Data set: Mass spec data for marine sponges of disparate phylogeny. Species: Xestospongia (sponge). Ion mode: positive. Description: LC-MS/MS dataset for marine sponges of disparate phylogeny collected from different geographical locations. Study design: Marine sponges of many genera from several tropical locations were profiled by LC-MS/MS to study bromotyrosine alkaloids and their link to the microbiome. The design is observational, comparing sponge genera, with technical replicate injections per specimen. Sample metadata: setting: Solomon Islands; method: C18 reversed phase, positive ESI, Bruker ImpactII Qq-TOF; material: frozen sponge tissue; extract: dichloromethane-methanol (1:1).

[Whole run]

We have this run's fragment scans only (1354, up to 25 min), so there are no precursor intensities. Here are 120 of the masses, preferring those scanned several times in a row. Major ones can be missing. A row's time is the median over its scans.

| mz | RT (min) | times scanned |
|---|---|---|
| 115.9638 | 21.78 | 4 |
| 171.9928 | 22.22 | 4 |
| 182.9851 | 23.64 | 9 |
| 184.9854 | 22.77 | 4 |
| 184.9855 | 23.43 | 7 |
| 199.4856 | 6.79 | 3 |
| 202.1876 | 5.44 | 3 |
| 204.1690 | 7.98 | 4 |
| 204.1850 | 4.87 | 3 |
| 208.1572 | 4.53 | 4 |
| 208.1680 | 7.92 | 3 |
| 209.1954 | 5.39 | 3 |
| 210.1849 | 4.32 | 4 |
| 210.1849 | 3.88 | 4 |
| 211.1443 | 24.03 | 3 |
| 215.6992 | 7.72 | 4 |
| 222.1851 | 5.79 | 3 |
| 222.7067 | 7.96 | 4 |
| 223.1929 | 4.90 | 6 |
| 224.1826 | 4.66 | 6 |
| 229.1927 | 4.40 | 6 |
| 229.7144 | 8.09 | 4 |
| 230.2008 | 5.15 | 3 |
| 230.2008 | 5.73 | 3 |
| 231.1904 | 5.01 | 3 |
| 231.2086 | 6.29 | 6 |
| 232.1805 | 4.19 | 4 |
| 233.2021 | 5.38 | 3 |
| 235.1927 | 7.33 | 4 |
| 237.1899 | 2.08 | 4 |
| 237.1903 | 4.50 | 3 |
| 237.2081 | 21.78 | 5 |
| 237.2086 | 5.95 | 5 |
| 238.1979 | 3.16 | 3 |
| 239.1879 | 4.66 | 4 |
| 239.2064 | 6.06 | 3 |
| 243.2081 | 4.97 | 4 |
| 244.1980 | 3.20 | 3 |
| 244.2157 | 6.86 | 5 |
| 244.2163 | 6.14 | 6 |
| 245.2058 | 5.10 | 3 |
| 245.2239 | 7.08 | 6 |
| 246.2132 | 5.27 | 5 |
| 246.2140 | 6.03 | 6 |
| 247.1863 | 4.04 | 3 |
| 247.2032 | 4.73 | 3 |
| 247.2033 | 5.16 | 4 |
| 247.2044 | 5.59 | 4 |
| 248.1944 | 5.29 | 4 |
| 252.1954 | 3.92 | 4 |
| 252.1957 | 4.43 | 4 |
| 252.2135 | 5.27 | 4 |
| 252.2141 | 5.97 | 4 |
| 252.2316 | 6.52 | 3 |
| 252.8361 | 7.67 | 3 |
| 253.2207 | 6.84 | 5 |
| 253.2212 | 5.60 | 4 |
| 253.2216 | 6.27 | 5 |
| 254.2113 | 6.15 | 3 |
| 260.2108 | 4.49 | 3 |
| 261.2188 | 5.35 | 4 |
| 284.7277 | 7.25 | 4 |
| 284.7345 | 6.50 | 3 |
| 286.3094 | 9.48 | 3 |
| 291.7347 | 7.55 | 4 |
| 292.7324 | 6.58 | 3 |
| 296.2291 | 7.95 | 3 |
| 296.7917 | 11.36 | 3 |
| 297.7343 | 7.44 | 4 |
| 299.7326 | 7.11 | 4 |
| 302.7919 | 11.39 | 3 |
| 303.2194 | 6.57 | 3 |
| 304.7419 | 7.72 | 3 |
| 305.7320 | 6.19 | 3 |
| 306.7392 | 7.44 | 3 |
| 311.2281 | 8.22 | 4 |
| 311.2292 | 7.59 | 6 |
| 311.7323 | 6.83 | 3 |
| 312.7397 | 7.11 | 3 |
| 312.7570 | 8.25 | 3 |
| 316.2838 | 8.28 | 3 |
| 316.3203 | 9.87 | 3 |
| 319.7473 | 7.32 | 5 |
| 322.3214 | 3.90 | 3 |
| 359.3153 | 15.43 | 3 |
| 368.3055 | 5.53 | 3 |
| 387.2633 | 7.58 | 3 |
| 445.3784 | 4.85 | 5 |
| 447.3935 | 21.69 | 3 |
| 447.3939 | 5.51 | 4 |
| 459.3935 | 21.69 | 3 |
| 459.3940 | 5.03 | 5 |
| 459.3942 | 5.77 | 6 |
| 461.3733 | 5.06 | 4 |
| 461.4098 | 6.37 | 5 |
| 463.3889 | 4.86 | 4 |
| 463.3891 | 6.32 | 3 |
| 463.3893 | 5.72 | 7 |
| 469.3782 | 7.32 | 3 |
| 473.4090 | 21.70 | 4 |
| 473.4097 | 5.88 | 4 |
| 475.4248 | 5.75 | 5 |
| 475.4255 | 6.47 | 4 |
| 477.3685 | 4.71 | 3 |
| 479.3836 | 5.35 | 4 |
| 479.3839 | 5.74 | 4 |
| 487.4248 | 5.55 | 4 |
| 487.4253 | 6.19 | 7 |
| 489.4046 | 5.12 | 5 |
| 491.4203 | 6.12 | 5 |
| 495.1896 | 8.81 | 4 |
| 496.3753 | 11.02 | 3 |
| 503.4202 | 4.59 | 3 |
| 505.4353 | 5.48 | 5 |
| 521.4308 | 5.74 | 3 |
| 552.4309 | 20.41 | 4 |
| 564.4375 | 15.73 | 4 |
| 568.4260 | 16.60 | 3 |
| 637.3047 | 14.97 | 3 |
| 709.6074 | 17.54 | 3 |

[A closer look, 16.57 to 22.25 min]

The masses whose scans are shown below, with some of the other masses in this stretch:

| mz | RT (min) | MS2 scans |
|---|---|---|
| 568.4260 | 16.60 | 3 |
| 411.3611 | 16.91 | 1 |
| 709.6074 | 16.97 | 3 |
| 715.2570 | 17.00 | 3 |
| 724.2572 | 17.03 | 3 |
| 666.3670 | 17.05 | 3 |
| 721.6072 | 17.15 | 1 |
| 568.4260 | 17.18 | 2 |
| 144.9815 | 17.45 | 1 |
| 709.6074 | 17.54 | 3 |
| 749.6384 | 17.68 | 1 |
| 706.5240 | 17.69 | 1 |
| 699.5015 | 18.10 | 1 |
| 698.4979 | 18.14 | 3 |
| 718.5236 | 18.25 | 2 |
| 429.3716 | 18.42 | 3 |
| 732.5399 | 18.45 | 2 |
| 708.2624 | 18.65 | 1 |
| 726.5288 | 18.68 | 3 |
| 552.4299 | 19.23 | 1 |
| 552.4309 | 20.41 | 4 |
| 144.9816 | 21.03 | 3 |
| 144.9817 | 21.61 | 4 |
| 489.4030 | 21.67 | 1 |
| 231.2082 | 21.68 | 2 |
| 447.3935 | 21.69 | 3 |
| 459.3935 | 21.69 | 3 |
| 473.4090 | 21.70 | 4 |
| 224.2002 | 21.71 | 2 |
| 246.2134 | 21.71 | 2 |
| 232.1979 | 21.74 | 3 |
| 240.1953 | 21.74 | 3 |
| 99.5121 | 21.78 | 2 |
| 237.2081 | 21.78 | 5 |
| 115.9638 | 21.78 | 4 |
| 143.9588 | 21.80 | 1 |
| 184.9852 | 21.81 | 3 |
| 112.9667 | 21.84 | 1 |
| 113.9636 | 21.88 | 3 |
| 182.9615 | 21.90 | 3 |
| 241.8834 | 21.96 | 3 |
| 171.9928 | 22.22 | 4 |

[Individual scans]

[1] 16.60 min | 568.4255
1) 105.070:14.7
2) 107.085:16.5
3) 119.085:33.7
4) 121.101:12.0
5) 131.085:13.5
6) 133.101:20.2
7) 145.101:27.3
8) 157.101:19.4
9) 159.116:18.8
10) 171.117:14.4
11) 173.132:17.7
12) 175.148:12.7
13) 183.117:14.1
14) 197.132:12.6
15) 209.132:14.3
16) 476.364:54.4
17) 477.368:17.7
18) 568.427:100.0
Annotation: Small ions: 173.132 C13H17+, 171.117 C13H15+, 159.116 C12H15+, 157.101 C12H13+, 145.101 C11H13+, 133.101 C10H13+, 131.085 C10H11+, 121.101 C9H13+, 119.085 C9H11+, 107.085 C8H11+, 105.070 C8H9+.

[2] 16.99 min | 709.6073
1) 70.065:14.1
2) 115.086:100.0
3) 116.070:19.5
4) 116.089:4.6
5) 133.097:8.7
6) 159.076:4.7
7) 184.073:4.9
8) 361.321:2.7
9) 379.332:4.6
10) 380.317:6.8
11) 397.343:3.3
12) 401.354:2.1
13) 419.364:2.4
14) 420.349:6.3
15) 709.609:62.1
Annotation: Ion formula probably C42H81N2O6+.
Peak formulas, by exact mass:
- 70.065: C4H8N+
- 115.086: C5H11N2O+
- 116.070: C5H10NO2+
- 133.097: C5H13N2O2+
- 159.076: C6H11N2O3+
- 379.332: C23H43N2O2+
- 380.317: C23H42NO3+
- 420.349: C26H46NO3+
- 709.609: C42H81N2O6+ (precursor)
Chance of each structure for C42H80N2O6 [M+H]+:
- CCCCCCCCCCCCCCCC(CC(=O)NC(CCCN)C(=O)O)OC(=O)CC(O)CCCCCCCC1CC1CCCCCC (0.44)
- not listed (0.56)

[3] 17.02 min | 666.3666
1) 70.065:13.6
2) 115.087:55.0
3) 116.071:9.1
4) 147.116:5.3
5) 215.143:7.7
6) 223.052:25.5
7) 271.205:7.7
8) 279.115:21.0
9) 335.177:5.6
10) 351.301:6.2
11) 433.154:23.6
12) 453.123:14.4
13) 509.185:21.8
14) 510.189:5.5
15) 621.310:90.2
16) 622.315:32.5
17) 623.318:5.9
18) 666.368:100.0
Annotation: Precursor loses C2H7N to 621.310. Small ions: 147.116 C11H15+, 116.071 C5H10NO2+, 115.087 C5H11N2O+, 70.065 C4H8N+.

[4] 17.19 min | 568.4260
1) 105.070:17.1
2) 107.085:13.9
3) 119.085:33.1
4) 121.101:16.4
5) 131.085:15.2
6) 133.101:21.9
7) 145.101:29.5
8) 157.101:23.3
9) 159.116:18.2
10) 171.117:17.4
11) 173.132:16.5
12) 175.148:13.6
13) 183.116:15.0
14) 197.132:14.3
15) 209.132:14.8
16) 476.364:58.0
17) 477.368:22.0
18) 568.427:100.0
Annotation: Small ions: 173.132 C13H17+, 171.117 C13H15+, 159.116 C12H15+, 157.101 C12H13+, 145.101 C11H13+, 131.085 C10H11+, 121.101 C9H13+, 119.085 C9H11+, 107.085 C8H11+, 105.070 C8H9+.

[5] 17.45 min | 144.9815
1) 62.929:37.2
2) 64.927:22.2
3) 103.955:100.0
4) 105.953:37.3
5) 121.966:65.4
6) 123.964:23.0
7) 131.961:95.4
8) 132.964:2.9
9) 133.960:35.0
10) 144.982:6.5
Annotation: Likely inorganic or metal-containing ion.

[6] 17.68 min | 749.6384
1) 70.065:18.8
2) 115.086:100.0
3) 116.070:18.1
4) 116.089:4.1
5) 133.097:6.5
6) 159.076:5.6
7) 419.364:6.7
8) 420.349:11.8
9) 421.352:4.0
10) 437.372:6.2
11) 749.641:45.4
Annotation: Small ions: 116.070 C5H10NO2+, 115.086 C5H11N2O+, 70.065 C4H8N+. Formula candidates: C45H85N2O6+ 0.14.

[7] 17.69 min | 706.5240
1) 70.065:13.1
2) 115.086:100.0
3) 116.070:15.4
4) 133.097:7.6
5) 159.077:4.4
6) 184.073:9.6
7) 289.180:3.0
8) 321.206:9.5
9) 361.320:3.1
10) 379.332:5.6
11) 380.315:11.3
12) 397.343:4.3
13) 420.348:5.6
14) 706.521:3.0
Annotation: Small ions: 116.070 C5H10NO2+, 115.086 C5H11N2O+, 70.065 C4H8N+.

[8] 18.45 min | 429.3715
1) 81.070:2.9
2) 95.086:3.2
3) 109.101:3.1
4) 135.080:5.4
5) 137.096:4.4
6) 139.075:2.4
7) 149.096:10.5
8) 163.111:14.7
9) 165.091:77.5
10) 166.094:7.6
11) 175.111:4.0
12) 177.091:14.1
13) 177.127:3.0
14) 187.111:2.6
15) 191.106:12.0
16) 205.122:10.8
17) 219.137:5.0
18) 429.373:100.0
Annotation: Ion formula probably C29H49O2+.
Peak formulas, by exact mass:
- 95.086: C7H11+
- 109.101: C8H13+
- 135.080: C9H11O+
- 137.096: C9H13O+
- 149.096: C10H13O+
- 163.111: C11H15O+
- 165.091: C10H13O2+
- 175.111: C12H15O+
- 177.091: C11H13O2+
- 191.106: C12H15O2+
- 205.122: C13H17O2+
- 219.137: C14H19O2+
- 429.373: C29H49O2+ (precursor)

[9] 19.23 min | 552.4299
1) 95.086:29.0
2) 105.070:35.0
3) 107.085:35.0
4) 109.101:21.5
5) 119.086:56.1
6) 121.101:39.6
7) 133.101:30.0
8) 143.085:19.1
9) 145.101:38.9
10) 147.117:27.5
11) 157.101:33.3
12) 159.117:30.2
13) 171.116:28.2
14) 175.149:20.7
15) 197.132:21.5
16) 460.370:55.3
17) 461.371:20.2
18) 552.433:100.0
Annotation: Small ions: 159.117 C12H15+, 157.101 C12H13+, 147.117 C11H15+, 145.101 C11H13+, 133.101 C10H13+, 121.101 C9H13+, 119.086 C9H11+, 109.101 C8H13+, 107.085 C8H11+, 105.070 C8H9+, 95.086 C7H11+.

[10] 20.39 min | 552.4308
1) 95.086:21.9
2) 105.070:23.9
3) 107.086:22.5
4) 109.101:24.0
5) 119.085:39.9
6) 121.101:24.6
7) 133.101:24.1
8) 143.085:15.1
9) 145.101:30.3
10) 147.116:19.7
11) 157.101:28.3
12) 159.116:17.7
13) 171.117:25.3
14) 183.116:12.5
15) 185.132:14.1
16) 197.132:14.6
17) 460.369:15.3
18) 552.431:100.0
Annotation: Small ions: 171.117 C13H15+, 159.116 C12H15+, 157.101 C12H13+, 147.116 C11H15+, 145.101 C11H13+, 143.085 C11H11+, 133.101 C10H13+, 121.101 C9H13+, 119.085 C9H11+, 109.101 C8H13+, 107.086 C8H11+, 105.070 C8H9+, 95.086 C7H11+.

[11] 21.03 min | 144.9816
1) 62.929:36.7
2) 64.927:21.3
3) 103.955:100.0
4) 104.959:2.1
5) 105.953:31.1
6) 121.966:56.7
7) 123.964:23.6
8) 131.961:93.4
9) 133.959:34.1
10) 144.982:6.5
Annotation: Likely inorganic or metal-containing ion.

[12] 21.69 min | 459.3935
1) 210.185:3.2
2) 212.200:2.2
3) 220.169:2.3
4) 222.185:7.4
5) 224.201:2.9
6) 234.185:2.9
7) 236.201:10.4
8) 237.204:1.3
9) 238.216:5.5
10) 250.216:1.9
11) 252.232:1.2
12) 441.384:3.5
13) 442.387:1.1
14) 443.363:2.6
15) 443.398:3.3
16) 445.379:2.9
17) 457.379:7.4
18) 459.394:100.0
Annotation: Ion C29H51N2O2+, likely [M+H]+ of C29H50N2O2; structure open.
Peak formulas, by exact mass:
- 210.185: C13H24NO+
- 212.200: C13H26NO+
- 220.169: C14H22NO+
- 222.185: C14H24NO+
- 224.201: C14H26NO+
- 234.185: C15H24NO+
- 236.201: C15H26NO+
- 238.216: C15H28NO+
- 250.216: C16H28NO+
- 252.232: C16H30NO+
- 441.384: C29H49N2O+ loss of H2O
- 443.363: C28H47N2O2+ loss of CH4
- 445.379: C28H49N2O2+ loss of CH2
- 459.394: C29H51N2O2+ (precursor)

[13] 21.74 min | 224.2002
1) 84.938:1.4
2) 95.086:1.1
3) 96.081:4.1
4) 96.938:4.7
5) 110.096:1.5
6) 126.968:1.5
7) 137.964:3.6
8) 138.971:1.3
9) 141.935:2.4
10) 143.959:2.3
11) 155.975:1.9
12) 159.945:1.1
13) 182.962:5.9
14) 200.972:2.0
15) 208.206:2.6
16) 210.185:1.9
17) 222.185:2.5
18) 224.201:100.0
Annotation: Ion formula probably C14H26NO+.

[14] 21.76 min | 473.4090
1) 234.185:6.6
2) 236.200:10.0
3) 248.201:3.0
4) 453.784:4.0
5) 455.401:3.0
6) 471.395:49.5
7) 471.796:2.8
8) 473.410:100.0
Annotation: Ion C30H53N2O2+, likely [M+H]+ of C30H52N2O2; structure open.

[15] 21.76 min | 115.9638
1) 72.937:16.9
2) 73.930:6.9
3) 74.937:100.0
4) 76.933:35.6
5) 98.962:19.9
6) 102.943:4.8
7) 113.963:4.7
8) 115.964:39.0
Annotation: Likely inorganic or metal-containing ion. A better scan would help confirm this.

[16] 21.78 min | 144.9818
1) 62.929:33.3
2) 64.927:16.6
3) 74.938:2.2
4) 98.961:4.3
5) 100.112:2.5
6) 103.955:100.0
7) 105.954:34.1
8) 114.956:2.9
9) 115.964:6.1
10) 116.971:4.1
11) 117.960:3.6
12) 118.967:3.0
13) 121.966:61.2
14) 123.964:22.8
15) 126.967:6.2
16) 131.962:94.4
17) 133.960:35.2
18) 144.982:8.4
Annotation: Likely inorganic or metal-containing ion.

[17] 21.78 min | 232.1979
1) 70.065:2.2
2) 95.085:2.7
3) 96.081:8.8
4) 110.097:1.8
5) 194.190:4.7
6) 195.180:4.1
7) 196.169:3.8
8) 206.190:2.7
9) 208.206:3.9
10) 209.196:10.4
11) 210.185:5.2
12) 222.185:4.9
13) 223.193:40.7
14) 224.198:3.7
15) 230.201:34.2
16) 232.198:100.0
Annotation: No annotation.

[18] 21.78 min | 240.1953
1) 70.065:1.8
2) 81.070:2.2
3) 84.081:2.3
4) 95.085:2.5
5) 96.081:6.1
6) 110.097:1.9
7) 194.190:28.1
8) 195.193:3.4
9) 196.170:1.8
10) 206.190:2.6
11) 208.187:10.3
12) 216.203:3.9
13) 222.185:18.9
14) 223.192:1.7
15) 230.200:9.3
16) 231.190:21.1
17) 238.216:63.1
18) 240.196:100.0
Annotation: Ion formula probably C14H26NO2+.

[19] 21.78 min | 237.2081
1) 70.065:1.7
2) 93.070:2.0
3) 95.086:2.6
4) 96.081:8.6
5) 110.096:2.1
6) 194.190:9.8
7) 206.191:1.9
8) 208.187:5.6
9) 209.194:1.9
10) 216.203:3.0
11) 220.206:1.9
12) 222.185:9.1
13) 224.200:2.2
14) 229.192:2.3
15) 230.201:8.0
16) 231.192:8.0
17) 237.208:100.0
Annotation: Small ions: 110.096 C7H12N+, 96.081 C6H10N+, 70.065 C4H8N+. Formula candidates: C13H25N4+ 0.09.

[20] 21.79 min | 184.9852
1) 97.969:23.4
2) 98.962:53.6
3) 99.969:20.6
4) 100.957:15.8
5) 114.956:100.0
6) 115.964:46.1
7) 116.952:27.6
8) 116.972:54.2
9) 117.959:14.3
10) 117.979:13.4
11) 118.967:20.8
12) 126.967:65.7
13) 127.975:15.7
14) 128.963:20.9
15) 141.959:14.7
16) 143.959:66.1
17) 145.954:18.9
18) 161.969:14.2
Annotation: Likely inorganic or metal-containing ion.

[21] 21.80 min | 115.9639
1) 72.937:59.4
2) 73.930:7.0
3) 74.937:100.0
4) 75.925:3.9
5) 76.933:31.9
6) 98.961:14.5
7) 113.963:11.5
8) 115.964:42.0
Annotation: Likely inorganic or metal-containing ion.

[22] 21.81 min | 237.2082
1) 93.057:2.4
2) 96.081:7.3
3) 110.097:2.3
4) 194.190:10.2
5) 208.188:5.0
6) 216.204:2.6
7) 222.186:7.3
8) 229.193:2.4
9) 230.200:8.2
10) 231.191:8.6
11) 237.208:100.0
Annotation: Small ions: 110.097 C7H12N+, 96.081 C6H10N+.

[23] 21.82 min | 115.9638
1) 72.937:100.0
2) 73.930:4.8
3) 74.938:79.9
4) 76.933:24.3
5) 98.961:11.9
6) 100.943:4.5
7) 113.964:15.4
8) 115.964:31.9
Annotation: Likely inorganic or metal-containing ion.

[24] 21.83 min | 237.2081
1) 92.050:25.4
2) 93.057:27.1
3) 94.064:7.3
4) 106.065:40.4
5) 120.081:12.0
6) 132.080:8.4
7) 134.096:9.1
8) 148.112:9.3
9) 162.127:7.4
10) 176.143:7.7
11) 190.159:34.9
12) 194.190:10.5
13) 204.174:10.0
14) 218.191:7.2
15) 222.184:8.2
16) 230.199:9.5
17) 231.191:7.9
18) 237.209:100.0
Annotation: Small ions: 162.127 C11H16N+, 148.112 C10H14N+, 134.096 C9H12N+, 120.081 C8H10N+, 106.065 C7H8N+, 92.050 C6H6N+.

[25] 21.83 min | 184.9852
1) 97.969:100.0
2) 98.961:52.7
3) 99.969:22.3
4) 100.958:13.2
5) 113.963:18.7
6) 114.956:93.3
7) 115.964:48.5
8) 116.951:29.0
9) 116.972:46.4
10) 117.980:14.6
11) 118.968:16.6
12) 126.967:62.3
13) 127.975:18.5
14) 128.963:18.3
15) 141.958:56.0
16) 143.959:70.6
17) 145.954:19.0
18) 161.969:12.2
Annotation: Likely metal adduct ion.

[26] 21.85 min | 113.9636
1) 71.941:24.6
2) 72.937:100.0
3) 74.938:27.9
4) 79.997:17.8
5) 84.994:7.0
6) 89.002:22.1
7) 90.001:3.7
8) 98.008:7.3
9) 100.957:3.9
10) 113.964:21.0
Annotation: Likely inorganic or metal-containing ion.

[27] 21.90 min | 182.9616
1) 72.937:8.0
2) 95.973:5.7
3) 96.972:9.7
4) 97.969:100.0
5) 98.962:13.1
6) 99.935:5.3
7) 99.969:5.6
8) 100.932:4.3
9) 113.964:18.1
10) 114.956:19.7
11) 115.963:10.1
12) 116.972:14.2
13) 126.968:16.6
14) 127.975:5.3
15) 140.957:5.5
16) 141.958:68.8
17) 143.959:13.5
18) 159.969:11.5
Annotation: Likely inorganic or metal-containing ion.

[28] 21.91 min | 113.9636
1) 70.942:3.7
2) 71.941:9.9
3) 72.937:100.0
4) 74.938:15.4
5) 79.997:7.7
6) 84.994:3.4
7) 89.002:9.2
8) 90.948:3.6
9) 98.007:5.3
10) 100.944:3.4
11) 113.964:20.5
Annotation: Likely inorganic or metal-containing ion.

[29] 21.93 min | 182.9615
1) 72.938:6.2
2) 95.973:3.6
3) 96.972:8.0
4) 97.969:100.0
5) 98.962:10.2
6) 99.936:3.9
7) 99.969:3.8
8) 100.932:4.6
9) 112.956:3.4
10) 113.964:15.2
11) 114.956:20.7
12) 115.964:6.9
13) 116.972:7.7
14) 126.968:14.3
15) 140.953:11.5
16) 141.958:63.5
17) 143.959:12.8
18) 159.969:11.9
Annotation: Likely inorganic or metal-containing ion.

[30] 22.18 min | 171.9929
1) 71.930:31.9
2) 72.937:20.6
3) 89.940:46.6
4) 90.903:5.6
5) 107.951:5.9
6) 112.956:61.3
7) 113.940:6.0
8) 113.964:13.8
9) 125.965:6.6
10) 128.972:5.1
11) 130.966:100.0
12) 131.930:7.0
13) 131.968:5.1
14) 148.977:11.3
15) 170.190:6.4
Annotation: Likely inorganic or metal-containing ion.

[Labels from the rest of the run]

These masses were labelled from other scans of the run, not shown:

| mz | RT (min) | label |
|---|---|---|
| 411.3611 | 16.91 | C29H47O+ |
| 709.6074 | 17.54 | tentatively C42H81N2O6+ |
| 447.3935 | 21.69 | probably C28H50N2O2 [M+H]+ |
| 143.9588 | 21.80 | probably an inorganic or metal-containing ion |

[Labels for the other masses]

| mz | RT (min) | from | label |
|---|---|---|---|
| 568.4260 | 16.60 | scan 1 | unknown |
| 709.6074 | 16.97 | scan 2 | tentatively C42H81N2O6+ |
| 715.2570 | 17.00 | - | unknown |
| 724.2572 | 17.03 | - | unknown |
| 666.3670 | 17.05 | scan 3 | unknown |
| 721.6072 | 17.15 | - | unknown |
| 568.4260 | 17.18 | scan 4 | unknown |
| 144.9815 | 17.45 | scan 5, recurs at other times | probably an inorganic or metal-containing ion (perhaps background, or a peak's tail) |
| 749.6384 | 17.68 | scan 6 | unknown |
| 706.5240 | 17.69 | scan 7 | unknown |
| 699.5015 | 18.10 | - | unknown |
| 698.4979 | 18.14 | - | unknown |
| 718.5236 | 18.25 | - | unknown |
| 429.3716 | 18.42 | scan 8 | tentatively C29H49O2+ |
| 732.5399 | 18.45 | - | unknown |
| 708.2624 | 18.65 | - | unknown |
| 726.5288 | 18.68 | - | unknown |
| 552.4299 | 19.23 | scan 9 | unknown |
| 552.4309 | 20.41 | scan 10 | unknown |
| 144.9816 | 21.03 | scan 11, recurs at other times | probably an inorganic or metal-containing ion (perhaps background, or a peak's tail) |
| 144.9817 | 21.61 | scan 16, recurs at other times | probably an inorganic or metal-containing ion (perhaps background, or a peak's tail) |
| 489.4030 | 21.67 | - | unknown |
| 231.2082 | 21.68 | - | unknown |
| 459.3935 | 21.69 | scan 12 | probably C29H50N2O2 [M+H]+ |
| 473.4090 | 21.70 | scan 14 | probably C30H52N2O2 [M+H]+ |
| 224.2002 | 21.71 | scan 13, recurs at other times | tentatively C14H26NO+ (perhaps background, or a peak's tail) |
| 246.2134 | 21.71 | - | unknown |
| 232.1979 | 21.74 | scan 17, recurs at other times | unknown (perhaps background, or a peak's tail) |
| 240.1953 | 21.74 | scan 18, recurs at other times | tentatively C14H26NO2+ (perhaps background, or a peak's tail) |
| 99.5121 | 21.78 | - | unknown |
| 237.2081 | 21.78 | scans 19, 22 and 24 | unknown |
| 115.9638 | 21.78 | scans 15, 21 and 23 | probably an inorganic or metal-containing ion |
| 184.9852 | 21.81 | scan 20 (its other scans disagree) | probably an inorganic or metal-containing ion |
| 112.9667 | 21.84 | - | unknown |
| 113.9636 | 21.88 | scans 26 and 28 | probably an inorganic or metal-containing ion |
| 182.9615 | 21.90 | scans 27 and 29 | probably an inorganic or metal-containing ion |
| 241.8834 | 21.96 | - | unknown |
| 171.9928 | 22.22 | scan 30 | probably an inorganic or metal-containing ion |